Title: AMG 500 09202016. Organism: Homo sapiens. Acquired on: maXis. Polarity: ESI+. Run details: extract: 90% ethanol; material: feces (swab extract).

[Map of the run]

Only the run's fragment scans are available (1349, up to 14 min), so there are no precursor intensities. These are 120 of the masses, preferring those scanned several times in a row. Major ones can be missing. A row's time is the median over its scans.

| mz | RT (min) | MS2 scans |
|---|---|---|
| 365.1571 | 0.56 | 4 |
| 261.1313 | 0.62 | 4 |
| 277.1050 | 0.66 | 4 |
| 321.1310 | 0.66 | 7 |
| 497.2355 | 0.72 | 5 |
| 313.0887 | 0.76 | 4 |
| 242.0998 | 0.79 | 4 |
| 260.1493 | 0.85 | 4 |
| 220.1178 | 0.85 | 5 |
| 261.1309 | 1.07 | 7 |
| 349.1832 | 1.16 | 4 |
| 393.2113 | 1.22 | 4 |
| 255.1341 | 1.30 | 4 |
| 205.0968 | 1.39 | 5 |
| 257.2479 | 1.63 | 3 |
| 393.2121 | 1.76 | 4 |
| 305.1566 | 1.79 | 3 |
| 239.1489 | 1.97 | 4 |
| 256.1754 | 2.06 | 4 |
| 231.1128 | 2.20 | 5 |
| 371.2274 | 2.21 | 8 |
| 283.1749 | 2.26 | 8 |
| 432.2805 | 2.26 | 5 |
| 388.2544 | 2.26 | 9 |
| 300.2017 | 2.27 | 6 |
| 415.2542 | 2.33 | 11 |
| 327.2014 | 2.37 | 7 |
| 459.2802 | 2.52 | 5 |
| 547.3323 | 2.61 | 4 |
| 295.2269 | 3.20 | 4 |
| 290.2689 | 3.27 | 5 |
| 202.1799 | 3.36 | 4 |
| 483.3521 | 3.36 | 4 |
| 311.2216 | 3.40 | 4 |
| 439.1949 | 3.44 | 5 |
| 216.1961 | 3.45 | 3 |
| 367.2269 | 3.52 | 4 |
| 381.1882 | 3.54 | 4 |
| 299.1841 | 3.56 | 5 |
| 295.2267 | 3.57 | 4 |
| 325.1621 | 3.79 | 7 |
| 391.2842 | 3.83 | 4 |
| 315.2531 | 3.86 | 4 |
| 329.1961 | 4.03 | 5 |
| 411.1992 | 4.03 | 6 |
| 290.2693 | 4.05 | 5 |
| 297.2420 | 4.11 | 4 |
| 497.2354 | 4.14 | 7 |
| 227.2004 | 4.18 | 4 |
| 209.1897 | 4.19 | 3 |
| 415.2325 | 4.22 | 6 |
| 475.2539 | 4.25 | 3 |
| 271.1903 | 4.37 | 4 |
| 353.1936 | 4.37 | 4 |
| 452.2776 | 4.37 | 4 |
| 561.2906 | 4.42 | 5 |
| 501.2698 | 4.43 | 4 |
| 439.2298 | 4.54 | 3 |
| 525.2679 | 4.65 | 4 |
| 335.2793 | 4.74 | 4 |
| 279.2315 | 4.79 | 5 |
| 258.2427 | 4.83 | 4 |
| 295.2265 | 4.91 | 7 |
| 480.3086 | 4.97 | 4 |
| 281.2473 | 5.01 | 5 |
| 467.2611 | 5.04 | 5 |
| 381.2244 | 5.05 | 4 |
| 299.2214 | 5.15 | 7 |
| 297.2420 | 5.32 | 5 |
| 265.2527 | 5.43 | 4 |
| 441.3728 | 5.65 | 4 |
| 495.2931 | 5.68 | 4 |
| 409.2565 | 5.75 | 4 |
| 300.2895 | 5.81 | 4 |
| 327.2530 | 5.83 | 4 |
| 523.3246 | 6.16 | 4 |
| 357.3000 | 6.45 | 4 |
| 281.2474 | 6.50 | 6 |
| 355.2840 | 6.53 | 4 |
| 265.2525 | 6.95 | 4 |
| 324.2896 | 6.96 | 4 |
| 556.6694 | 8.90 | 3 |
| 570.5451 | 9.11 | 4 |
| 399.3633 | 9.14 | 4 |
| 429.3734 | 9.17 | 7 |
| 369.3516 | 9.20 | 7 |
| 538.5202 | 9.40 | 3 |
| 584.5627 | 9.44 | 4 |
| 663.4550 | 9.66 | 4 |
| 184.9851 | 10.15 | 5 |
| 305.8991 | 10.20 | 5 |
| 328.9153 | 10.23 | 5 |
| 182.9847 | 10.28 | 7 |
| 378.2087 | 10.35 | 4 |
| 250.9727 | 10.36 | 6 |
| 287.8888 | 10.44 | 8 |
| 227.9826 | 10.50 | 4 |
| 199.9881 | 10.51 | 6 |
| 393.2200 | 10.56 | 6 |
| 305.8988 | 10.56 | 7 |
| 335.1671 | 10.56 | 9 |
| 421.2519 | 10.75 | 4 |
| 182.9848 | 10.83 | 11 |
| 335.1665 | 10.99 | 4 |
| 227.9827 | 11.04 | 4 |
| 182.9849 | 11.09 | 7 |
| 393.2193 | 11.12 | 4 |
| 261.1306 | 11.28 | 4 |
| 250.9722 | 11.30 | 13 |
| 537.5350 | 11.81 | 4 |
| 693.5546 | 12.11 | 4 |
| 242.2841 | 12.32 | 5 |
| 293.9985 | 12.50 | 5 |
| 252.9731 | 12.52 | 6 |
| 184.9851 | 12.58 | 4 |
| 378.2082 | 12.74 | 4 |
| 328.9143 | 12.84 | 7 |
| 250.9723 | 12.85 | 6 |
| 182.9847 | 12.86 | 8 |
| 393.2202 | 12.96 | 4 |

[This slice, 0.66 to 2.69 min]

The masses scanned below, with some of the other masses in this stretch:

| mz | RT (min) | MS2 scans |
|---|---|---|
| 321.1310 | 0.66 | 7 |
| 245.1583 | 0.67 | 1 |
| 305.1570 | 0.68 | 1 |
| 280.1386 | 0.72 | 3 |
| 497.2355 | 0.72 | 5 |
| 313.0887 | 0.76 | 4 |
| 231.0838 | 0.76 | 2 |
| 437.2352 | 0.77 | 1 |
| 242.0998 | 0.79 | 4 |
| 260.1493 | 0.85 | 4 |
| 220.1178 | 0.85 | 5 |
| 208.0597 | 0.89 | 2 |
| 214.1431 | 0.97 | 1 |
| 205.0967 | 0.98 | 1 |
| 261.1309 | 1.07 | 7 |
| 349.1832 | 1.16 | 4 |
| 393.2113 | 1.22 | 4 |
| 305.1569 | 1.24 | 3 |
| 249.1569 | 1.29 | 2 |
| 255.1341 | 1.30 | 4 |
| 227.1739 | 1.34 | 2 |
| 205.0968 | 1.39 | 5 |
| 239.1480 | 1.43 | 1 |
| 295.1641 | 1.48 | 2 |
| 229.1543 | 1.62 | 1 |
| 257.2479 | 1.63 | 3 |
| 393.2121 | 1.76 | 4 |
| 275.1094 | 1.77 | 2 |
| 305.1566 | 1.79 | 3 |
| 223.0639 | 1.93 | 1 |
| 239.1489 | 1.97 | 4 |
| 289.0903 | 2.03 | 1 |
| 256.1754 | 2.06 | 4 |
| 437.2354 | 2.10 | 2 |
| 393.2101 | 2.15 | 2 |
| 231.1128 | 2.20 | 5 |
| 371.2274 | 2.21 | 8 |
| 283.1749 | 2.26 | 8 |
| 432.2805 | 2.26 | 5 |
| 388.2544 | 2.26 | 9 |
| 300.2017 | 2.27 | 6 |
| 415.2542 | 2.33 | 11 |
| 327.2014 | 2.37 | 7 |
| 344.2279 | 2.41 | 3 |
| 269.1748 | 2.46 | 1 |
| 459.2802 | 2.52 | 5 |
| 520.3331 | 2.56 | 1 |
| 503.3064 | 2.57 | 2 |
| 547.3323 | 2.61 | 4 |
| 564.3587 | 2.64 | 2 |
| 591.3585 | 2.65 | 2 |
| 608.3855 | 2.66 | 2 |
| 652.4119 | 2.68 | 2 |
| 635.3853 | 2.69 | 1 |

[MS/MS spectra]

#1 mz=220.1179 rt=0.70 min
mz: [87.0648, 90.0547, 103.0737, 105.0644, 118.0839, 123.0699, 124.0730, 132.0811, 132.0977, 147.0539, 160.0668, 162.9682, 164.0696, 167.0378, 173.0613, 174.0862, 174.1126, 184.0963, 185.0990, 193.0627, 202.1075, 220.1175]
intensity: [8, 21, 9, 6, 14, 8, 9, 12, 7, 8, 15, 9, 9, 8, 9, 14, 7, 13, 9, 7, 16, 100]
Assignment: [M+H]+ of C9H17NO5; best candidate, uncertain: pantothenic acid, CC(C)(CO)C(O)C(=O)NCCC(=O)O.

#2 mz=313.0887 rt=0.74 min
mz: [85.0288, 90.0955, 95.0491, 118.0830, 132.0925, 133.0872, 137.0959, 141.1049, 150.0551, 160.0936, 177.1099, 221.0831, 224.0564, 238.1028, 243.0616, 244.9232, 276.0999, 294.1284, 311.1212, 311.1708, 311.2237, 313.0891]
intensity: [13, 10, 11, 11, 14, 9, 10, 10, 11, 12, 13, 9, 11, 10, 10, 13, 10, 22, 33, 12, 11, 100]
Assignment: Small ions: 95.0491 C6H7O+.

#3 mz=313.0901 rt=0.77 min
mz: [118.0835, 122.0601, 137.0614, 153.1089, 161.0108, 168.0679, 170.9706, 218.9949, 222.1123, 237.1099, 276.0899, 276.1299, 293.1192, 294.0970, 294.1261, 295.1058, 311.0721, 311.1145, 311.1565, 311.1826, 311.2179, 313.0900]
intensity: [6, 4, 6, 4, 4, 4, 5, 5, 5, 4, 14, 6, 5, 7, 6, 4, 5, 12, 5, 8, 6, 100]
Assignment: Small ions: 122.0601 C7H8NO+.

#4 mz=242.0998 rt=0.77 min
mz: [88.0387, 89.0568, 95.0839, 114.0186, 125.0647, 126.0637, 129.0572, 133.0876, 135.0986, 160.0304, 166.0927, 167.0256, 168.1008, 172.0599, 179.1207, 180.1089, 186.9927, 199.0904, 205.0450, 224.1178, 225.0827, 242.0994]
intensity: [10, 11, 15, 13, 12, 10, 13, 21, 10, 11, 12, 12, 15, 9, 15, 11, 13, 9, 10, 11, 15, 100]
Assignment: Appears at about the same time as scan 1, and the two masses fit one molecule, C9H17NO5, as [M+H]+ there and [M+Na]+ here. So this ion is probably C9H17NNaO5+.

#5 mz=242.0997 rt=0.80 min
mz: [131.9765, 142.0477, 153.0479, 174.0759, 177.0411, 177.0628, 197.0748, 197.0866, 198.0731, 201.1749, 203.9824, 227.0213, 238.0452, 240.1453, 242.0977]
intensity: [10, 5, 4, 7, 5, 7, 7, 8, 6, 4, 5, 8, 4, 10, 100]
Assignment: Elutes with scan 1, and together they fit one molecule, C9H17NO5, as [M+H]+ there and [M+Na]+ here. The ion is then C9H17NNaO5+.

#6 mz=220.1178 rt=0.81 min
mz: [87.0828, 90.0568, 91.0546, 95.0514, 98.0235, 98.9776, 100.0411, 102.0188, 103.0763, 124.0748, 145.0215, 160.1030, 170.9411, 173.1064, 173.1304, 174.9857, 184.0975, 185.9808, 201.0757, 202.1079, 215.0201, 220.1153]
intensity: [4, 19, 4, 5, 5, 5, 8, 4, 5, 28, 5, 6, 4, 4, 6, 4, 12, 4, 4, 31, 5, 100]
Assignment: Small ions: 173.1064 C11H13N2+.

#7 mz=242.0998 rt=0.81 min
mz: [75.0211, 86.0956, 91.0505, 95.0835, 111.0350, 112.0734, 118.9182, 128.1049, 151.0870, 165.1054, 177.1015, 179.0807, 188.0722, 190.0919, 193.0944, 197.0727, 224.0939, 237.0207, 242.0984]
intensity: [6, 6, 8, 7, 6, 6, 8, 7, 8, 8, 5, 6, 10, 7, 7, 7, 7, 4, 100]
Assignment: Appears at about the same time as scan 1, and together they fit one molecule, C9H17NO5, as [M+H]+ there and [M+Na]+ here. The ion is then C9H17NNaO5+.

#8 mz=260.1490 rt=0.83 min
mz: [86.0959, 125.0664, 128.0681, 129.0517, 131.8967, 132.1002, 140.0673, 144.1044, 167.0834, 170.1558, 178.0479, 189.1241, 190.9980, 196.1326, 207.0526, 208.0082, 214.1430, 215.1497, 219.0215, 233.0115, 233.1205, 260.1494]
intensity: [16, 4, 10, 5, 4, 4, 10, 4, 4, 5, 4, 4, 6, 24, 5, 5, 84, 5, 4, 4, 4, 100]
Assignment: C12H22NO5+; most likely C12H21NO5 as [M+H]+. No structure assigned. Confidence 0.90.
Peaks:
86.0959 C5H12N+
196.1326 C11H18NO2+
214.1430 C11H20NO3+
260.1494 precursor

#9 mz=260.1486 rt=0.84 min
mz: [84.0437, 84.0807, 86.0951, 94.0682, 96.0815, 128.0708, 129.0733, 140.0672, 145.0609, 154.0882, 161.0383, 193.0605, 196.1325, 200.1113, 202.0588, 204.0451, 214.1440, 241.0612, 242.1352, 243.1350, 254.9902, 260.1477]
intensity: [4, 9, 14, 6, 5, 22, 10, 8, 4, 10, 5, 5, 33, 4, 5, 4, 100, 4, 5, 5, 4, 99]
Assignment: Tentative composition C12H22NO5+.

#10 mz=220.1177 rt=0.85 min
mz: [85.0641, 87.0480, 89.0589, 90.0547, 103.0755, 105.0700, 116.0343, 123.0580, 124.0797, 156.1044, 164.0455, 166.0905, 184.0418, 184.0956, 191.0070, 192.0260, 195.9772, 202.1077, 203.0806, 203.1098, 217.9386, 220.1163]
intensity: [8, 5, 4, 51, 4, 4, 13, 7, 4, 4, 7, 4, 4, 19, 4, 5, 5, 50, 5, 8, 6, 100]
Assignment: [M+H]+ of C9H17NO5; best candidate, uncertain: pantothenic acid, CC(C)(CO)C(O)C(=O)NCCC(=O)O. A better scan would help confirm this. Confidence 0.52.
Possible structures for C9H17NO5 [M+H]+ (probability):
pantothenic acid, CC(C)(CO)C(O)C(=O)NCCC(=O)O: 52%
not listed: 48%
Peaks:
85.0641 C5H9O+
89.0589 C4H9O2+
90.0547 C3H8NO2+
103.0755 C5H11O2+
105.0700 C8H9+
116.0343 C4H6NO3+
184.0956 C9H14NO3+
220.1163 precursor

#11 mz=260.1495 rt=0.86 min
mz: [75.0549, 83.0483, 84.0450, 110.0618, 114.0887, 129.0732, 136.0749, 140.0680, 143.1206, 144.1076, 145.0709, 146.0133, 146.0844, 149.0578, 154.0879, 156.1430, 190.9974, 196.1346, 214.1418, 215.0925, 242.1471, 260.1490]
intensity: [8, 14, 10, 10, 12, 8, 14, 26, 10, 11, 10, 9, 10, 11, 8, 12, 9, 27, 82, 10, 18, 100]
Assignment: Ion formula C12H22NO5+; adduct and structure open.

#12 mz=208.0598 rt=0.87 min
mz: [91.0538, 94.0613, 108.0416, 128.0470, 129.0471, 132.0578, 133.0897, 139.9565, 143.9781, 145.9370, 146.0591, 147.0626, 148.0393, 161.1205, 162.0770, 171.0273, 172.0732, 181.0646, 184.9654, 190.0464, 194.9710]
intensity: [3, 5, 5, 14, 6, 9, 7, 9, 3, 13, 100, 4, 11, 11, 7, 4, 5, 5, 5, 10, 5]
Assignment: Tentative composition C10H10NO4+. Confidence 0.78.
Peaks:
146.0591 C9H8NO+
148.0393 C8H6NO2+

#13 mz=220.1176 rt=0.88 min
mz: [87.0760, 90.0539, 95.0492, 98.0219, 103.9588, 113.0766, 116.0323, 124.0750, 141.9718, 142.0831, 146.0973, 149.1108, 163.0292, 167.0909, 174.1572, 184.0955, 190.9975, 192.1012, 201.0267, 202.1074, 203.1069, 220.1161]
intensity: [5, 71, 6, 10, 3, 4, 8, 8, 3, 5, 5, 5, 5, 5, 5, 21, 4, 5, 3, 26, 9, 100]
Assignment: [M+H]+ of C9H17NO5; best candidate, uncertain: pantothenic acid, CC(C)(CO)C(O)C(=O)NCCC(=O)O. A better scan would help confirm this. Confidence 0.52.
Possible structures for C9H17NO5 [M+H]+ (probability):
pantothenic acid, CC(C)(CO)C(O)C(=O)NCCC(=O)O: 52%
not listed: 48%
Peaks:
90.0539 C3H8NO2+
95.0492 C6H7O+
124.0750 C7H10NO+
167.0909 C6H15O5+
184.0955 C9H14NO3+
202.1074 C9H16NO4+
220.1161 precursor

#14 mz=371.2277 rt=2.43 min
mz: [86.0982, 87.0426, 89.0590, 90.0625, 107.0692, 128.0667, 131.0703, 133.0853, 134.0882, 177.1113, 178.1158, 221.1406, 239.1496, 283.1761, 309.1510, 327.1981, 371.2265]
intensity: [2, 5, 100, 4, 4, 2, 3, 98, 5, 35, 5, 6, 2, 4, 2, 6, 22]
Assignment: Octaethylene glycol, OCCOCCOCCOCCOCCOCCOCCOCCO; C16H34O9, [M+H]+. No standard was run. Confidence 0.90.
Possible structures for C16H34O9 [M+H]+ (probability):
Octaethylene glycol, OCCOCCOCCOCCOCCOCCOCCOCCO: 90%
not listed: 10%
Peaks:
89.0590 C4H9O2+ (*CCOCCO)
133.0853 C6H13O3+ (*CCOCCOCCO)
177.1113 C8H17O4+ (*CCOCCOCCOCCO)
371.2265 precursor

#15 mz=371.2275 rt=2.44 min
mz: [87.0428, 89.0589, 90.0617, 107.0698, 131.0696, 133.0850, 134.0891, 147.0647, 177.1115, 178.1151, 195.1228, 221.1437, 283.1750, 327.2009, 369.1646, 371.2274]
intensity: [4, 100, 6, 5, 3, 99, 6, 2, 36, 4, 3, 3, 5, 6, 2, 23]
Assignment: Octaethylene glycol, OCCOCCOCCOCCOCCOCCOCCOCCO; C16H34O9, [M+H]+. No standard was run. Confidence 0.91.
Possible structures for C16H34O9 [M+H]+ (probability):
Octaethylene glycol, OCCOCCOCCOCCOCCOCCOCCOCCO: 91%
not listed: 9%
Peaks:
89.0589 C4H9O2+ (*CCOCCO)
107.0698 C4H11O3+ (*OCCOCCO)
133.0850 C6H13O3+ (*CCOCCOCCO)
177.1115 C8H17O4+ (*CCOCCOCCOCCO)
327.2009 C14H31O8+
371.2274 precursor

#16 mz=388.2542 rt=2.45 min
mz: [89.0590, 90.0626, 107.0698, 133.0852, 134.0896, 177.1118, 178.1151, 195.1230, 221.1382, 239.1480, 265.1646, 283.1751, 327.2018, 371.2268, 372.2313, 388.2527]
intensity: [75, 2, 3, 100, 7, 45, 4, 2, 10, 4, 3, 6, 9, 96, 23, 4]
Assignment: Comes out with scan 14, and together they fit one molecule, C16H34O9, as [M+H]+ there and [M+NH4]+ here. Octaethylene glycol, OCCOCCOCCOCCOCCOCCOCCOCCO; C16H34O9, [M+NH4]+. No standard was run. Confidence 0.91.
Possible structures for C16H34O9 [M+NH4]+ (probability):
Octaethylene glycol, OCCOCCOCCOCCOCCOCCOCCOCCO: 91%
not listed: 9%
Peaks:
89.0590 C4H9O2+ (*CCOCCO)
133.0852 C6H13O3+ (*CCOCCOCCO)
177.1118 C8H17O4+ (*CCOCCOCCOCCO)
371.2268 C16H35O9+
388.2527 precursor

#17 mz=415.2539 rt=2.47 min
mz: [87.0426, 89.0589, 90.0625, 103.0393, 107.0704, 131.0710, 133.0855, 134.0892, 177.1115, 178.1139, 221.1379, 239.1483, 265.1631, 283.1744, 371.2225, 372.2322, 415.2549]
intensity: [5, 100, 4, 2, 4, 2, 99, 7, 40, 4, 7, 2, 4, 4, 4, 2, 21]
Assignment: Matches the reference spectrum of Nonaethylene glycol. Formula C18H38O10, ion [M+H]+, structure OCCOCCOCCOCCOCCOCCOCCOCCOCCO.
Peaks:
89.0589 C4H9O2+ (*CCOCCO)
107.0704 C4H11O3+ (*OCCOCCO)
133.0855 C6H13O3+ (*CCOCCOCCO)
177.1115 C8H17O4+ (*CCOCCOCCOCCO)
221.1379 C10H21O5+ (*CCOCCOCCOCCOCCO)
239.1483 C10H23O6+ (*OCCOCCOCCOCCOCCO)
265.1631 C12H25O6+ (*CCOCCOCCOCCOCCOCCO)
283.1744 C12H27O7+ (*OCCOCCOCCOCCOCCOCCO)
415.2549 precursor

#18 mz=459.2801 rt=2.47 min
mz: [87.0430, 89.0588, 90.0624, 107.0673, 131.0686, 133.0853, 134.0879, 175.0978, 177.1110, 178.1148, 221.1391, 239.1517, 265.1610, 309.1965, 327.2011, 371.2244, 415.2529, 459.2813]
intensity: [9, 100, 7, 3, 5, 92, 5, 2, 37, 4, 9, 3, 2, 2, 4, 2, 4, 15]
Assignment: Level 3: C20H42O11 | [M+H]+ | decaethylene glycol or isomer | OCCOCCOCCOCCOCCOCCOCCOCCOCCOCCO.
Peaks:
87.0430 C4H7O2+
89.0588 C4H9O2+
133.0853 C6H13O3+
177.1110 C8H17O4+
327.2011 C14H31O8+
371.2244 C16H35O9+
415.2529 C18H39O10+
459.2813 precursor

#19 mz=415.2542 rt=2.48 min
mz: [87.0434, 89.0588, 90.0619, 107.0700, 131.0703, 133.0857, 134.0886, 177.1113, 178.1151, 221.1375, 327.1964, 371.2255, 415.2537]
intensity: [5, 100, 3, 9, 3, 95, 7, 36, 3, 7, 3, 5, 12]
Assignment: [M+H]+, C18H38O10, OCCOCCOCCOCCOCCOCCOCCOCCOCCO, Nonaethylene glycol [level 2].
Peaks:
87.0434 C4H7O2+
89.0588 C4H9O2+ (*CCOCCO)
107.0700 C4H11O3+ (*OCCOCCO)
131.0703 C6H11O3+
133.0857 C6H13O3+ (*CCOCCOCCO)
177.1113 C8H17O4+ (*CCOCCOCCOCCO)
221.1375 C10H21O5+ (*CCOCCOCCOCCOCCO)
371.2255 C16H35O9+
415.2537 precursor

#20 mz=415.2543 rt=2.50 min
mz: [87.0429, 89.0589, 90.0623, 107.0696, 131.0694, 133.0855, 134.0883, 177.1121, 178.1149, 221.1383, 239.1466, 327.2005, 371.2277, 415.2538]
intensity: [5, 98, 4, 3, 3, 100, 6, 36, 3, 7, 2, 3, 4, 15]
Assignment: Level 2: Nonaethylene glycol | C18H38O10 | [M+H]+ | OCCOCCOCCOCCOCCOCCOCCOCCOCCO.
Peaks:
87.0429 C4H7O2+
89.0589 C4H9O2+ (*CCOCCO)
107.0696 C4H11O3+ (*OCCOCCO)
131.0694 C6H11O3+
133.0855 C6H13O3+ (*CCOCCOCCO)
177.1121 C8H17O4+ (*CCOCCOCCOCCO)
327.2005 C14H31O8+ (*OCCOCCOCCOCCOCCOCCOCCO)
415.2538 precursor

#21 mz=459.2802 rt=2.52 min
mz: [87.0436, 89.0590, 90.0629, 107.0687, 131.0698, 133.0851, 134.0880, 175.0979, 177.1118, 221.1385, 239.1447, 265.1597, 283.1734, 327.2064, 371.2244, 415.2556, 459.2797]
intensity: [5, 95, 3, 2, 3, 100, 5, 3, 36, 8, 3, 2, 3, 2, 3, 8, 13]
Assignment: [M+H]+ of decaethylene glycol (C20H42O11); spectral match. OCCOCCOCCOCCOCCOCCOCCOCCOCCOCCO.
Peaks:
87.0436 C4H7O2+
89.0590 C4H9O2+ (*CCOCCO)
131.0698 C6H11O3+
133.0851 C6H13O3+ (*CCOCCOCCO)
177.1118 C8H17O4+ (*CCOCCOCCOCCO)
283.1734 C12H27O7+ (*OCCOCCOCCOCCOCCOCCO)
371.2244 C16H35O9+ (*OCCOCCOCCOCCOCCOCCOCCOCCO)
459.2797 precursor

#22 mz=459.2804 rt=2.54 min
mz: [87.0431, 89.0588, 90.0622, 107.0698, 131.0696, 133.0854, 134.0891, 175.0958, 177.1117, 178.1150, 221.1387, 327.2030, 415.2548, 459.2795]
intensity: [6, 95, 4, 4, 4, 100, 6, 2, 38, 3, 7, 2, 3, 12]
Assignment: C20H42O11, [M+H]+: decaethylene glycol or an isomer (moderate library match). OCCOCCOCCOCCOCCOCCOCCOCCOCCOCCO.
Peaks:
87.0431 C4H7O2+
89.0588 C4H9O2+
107.0698 C4H11O3+
131.0696 C6H11O3+
133.0854 C6H13O3+
175.0958 C8H15O4+
177.1117 C8H17O4+
459.2795 precursor

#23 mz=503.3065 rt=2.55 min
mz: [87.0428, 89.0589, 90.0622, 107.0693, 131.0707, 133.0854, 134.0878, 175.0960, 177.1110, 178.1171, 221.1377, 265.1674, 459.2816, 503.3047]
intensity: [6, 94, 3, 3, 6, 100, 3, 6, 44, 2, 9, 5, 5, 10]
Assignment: Level 2: undecaethylene glycol | C22H46O12 | [M+H]+ | OCCOCCOCCOCCOCCOCCOCCOCCOCCOCCOCCO.
Peaks:
87.0428 C4H7O2+
89.0589 C4H9O2+ (*CCOCCO)
107.0693 C4H11O3+ (*OCCOCCO)
133.0854 C6H13O3+ (*CCOCCOCCO)
175.0960 C8H15O4+
177.1110 C8H17O4+ (*CCOCCOCCOCCO)
221.1377 C10H21O5+ (*CCOCCOCCOCCOCCO)
503.3047 precursor

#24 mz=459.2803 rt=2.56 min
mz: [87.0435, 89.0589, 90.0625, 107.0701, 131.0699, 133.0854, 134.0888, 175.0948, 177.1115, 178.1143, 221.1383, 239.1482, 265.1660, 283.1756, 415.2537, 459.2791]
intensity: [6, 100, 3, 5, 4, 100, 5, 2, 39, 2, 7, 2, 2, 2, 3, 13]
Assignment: C20H42O11, [M+H]+: decaethylene glycol or an isomer (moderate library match). OCCOCCOCCOCCOCCOCCOCCOCCOCCOCCO.
Peaks:
87.0435 C4H7O2+
89.0589 C4H9O2+
107.0701 C4H11O3+
131.0699 C6H11O3+
133.0854 C6H13O3+
175.0948 C8H15O4+
177.1115 C8H17O4+
221.1383 C10H21O5+
239.1482 C10H23O6+
459.2791 precursor

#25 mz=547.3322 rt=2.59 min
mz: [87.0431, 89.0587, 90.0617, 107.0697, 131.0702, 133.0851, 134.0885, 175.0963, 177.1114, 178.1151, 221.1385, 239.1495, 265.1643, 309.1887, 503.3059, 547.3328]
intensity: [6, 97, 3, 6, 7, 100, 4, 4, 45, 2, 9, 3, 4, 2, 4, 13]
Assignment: Ion formula C24H51O13+; adduct and structure open. Confidence 0.99.
Peaks:
87.0431 C4H7O2+
89.0587 C4H9O2+
107.0697 C4H11O3+
131.0702 C6H11O3+
133.0851 C6H13O3+
175.0963 C8H15O4+
177.1114 C8H17O4+
503.3059 C22H47O12+
547.3328 precursor

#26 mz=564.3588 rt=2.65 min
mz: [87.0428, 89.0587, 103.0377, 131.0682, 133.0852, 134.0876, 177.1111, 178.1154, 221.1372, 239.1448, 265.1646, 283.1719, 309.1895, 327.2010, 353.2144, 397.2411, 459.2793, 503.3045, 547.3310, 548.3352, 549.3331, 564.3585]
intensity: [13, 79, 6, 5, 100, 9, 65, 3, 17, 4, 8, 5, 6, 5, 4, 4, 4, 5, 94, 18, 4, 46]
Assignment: Formula C24H50O13, ion [M+NH4]+. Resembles dodecaethylene glycol (OCCOCCOCCOCCOCCOCCOCCOCCOCCOCCOCCOCCO) but not peak for peak; possibly an isomer.
Peaks:
87.0428 C4H7O2+
89.0587 C4H9O2+
133.0852 C6H13O3+
177.1111 C8H17O4+
221.1372 C10H21O5+
309.1895 C14H29O7+
503.3045 C22H47O12+
547.3310 C24H51O13+
564.3585 precursor

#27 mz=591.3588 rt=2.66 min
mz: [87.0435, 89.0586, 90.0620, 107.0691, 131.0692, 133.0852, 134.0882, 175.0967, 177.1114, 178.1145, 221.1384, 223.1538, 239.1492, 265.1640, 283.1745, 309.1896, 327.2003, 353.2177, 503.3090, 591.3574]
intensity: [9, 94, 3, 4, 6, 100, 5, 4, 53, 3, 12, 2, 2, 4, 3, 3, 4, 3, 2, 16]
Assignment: C26H54O14, seen as [M+H]+. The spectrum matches HO-PEG13-OH, OCCOCCOCCOCCOCCOCCOCCOCCOCCOCCOCCOCCOCCO (MSI level 2).
Peaks:
87.0435 C4H7O2+
89.0586 C4H9O2+ (*CCOCCO)
131.0692 C6H11O3+
133.0852 C6H13O3+ (*CCOCCOCCO)
177.1114 C8H17O4+ (*CCOCCOCCOCCO)
223.1538 C10H23O5+ (*CCOCCOCCOCCOCCO)
265.1640 C12H25O6+ (*CCOCCOCCOCCOCCOCCO)
591.3574 precursor

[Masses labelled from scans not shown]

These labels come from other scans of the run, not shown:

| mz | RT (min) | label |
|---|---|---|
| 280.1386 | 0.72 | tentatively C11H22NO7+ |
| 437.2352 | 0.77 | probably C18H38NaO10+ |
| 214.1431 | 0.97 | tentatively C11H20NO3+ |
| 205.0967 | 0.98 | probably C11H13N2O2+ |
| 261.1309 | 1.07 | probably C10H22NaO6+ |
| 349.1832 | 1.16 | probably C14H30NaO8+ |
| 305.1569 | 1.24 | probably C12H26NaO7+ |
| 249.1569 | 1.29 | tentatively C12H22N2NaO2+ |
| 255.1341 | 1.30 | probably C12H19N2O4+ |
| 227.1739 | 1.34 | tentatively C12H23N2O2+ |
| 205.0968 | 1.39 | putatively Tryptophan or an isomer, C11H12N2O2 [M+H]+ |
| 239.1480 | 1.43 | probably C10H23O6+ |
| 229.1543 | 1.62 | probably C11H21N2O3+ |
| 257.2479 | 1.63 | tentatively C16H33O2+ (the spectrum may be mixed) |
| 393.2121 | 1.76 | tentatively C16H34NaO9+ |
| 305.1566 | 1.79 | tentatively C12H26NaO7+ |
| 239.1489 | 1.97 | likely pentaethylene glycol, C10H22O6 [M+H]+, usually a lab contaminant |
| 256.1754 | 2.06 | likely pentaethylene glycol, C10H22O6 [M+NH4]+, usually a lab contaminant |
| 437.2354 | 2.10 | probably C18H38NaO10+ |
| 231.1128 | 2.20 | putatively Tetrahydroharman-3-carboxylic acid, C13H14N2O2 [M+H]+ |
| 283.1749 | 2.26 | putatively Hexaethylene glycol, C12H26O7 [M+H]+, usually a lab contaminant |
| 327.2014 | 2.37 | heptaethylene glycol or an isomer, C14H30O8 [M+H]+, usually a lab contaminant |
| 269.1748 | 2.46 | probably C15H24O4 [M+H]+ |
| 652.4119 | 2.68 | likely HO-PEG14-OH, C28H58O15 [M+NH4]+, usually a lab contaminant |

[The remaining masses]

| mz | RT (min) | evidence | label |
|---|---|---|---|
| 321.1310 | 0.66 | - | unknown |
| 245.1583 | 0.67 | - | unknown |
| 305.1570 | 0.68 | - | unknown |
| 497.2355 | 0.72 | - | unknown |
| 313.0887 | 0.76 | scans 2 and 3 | unknown |
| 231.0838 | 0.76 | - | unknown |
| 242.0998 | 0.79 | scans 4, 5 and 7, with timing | probably [M+Na]+ of the molecule that gives 220.1178 (tentatively pantothenic acid) |
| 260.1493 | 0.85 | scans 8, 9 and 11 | probably C12H21NO5 [M+H]+ |
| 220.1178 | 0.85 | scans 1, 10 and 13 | tentatively pantothenic acid, C9H17NO5 [M+H]+ |
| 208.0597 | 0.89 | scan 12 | tentatively C10H10NO4+ |
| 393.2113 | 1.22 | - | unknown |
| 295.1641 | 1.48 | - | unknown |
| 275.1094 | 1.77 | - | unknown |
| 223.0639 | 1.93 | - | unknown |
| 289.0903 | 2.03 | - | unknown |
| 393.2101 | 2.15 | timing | probably [M+Na]+ of the molecule that gives 371.2274 (Octaethylene glycol), usually a lab contaminant |
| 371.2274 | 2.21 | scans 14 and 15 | Octaethylene glycol, C16H34O9 [M+H]+, usually a lab contaminant |
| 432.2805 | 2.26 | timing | probably [M+NH4]+ of the molecule that gives 415.2542 (putatively Nonaethylene glycol), usually a lab contaminant |
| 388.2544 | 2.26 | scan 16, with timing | probably [M+NH4]+ of the molecule that gives 371.2274 (Octaethylene glycol), usually a lab contaminant |
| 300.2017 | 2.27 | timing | probably [M+NH4]+ of the molecule that gives 283.1749 (putatively Hexaethylene glycol), usually a lab contaminant |
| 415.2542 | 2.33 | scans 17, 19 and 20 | putatively Nonaethylene glycol, C18H38O10 [M+H]+, usually a lab contaminant |
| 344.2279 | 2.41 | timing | probably [M+NH4]+ of the molecule that gives 327.2014 (heptaethylene glycol or an isomer), usually a lab contaminant |
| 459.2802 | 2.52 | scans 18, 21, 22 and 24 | putatively decaethylene glycol, C20H42O11 [M+H]+, usually a lab contaminant |
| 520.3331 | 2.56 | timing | probably [M+NH4]+ of the molecule that gives 503.3064 (putatively undecaethylene glycol), usually a lab contaminant |
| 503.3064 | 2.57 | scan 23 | putatively undecaethylene glycol, C22H46O12 [M+H]+, usually a lab contaminant |
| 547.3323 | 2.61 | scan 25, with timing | probably [M+H]+ of the molecule that gives 564.3587 (tentatively dodecaethylene glycol or an isomer), usually a lab contaminant |
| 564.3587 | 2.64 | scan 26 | tentatively dodecaethylene glycol or an isomer, C24H50O13 [M+NH4]+, usually a lab contaminant |
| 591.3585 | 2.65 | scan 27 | putatively HO-PEG13-OH, C26H54O14 [M+H]+, usually a lab contaminant |
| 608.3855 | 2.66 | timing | probably [M+NH4]+ of the molecule that gives 591.3585 (putatively HO-PEG13-OH), usually a lab contaminant |
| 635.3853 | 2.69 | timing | probably [M+H]+ of the molecule that gives 652.4119 (likely HO-PEG14-OH), usually a lab contaminant |

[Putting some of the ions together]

- At 0.85 min, 2 masses probably come from one molecule, tentatively pantothenic acid (C9H17NO5): 220.1178 [M+H]+ and 242.0998 [M+Na]+.
- At 2.21 min, 3 masses probably come from one molecule, Octaethylene glycol (C16H34O9), usually a lab contaminant: 371.2274 [M+H]+, 393.2101 [M+Na]+ and 388.2544 [M+NH4]+.
- At 2.26 min, 2 masses probably come from one molecule, putatively Hexaethylene glycol (C12H26O7), usually a lab contaminant: 283.1749 [M+H]+ and 300.2017 [M+NH4]+.
- At 2.33 min, 2 masses probably come from one molecule, putatively Nonaethylene glycol (C18H38O10), usually a lab contaminant: 415.2542 [M+H]+ and 432.2805 [M+NH4]+.
- At 2.37 min, 2 masses probably come from one molecule, heptaethylene glycol or an isomer (C14H30O8), usually a lab contaminant: 327.2014 [M+H]+ and 344.2279 [M+NH4]+.
- At 2.57 min, 2 masses probably come from one molecule, putatively undecaethylene glycol (C22H46O12), usually a lab contaminant: 503.3064 [M+H]+ and 520.3331 [M+NH4]+.
- At 2.64 min, 2 masses probably come from one molecule, tentatively dodecaethylene glycol or an isomer (C24H50O13), usually a lab contaminant: 564.3587 [M+NH4]+ and 547.3323 [M+H]+.
- At 2.65 min, 2 masses probably come from one molecule, putatively HO-PEG13-OH (C26H54O14), usually a lab contaminant: 591.3585 [M+H]+ and 608.3855 [M+NH4]+.
- At 2.68 min, 2 masses probably come from one molecule, likely HO-PEG14-OH (C28H58O15), usually a lab contaminant: 652.4119 [M+NH4]+ and 635.3853 [M+H]+.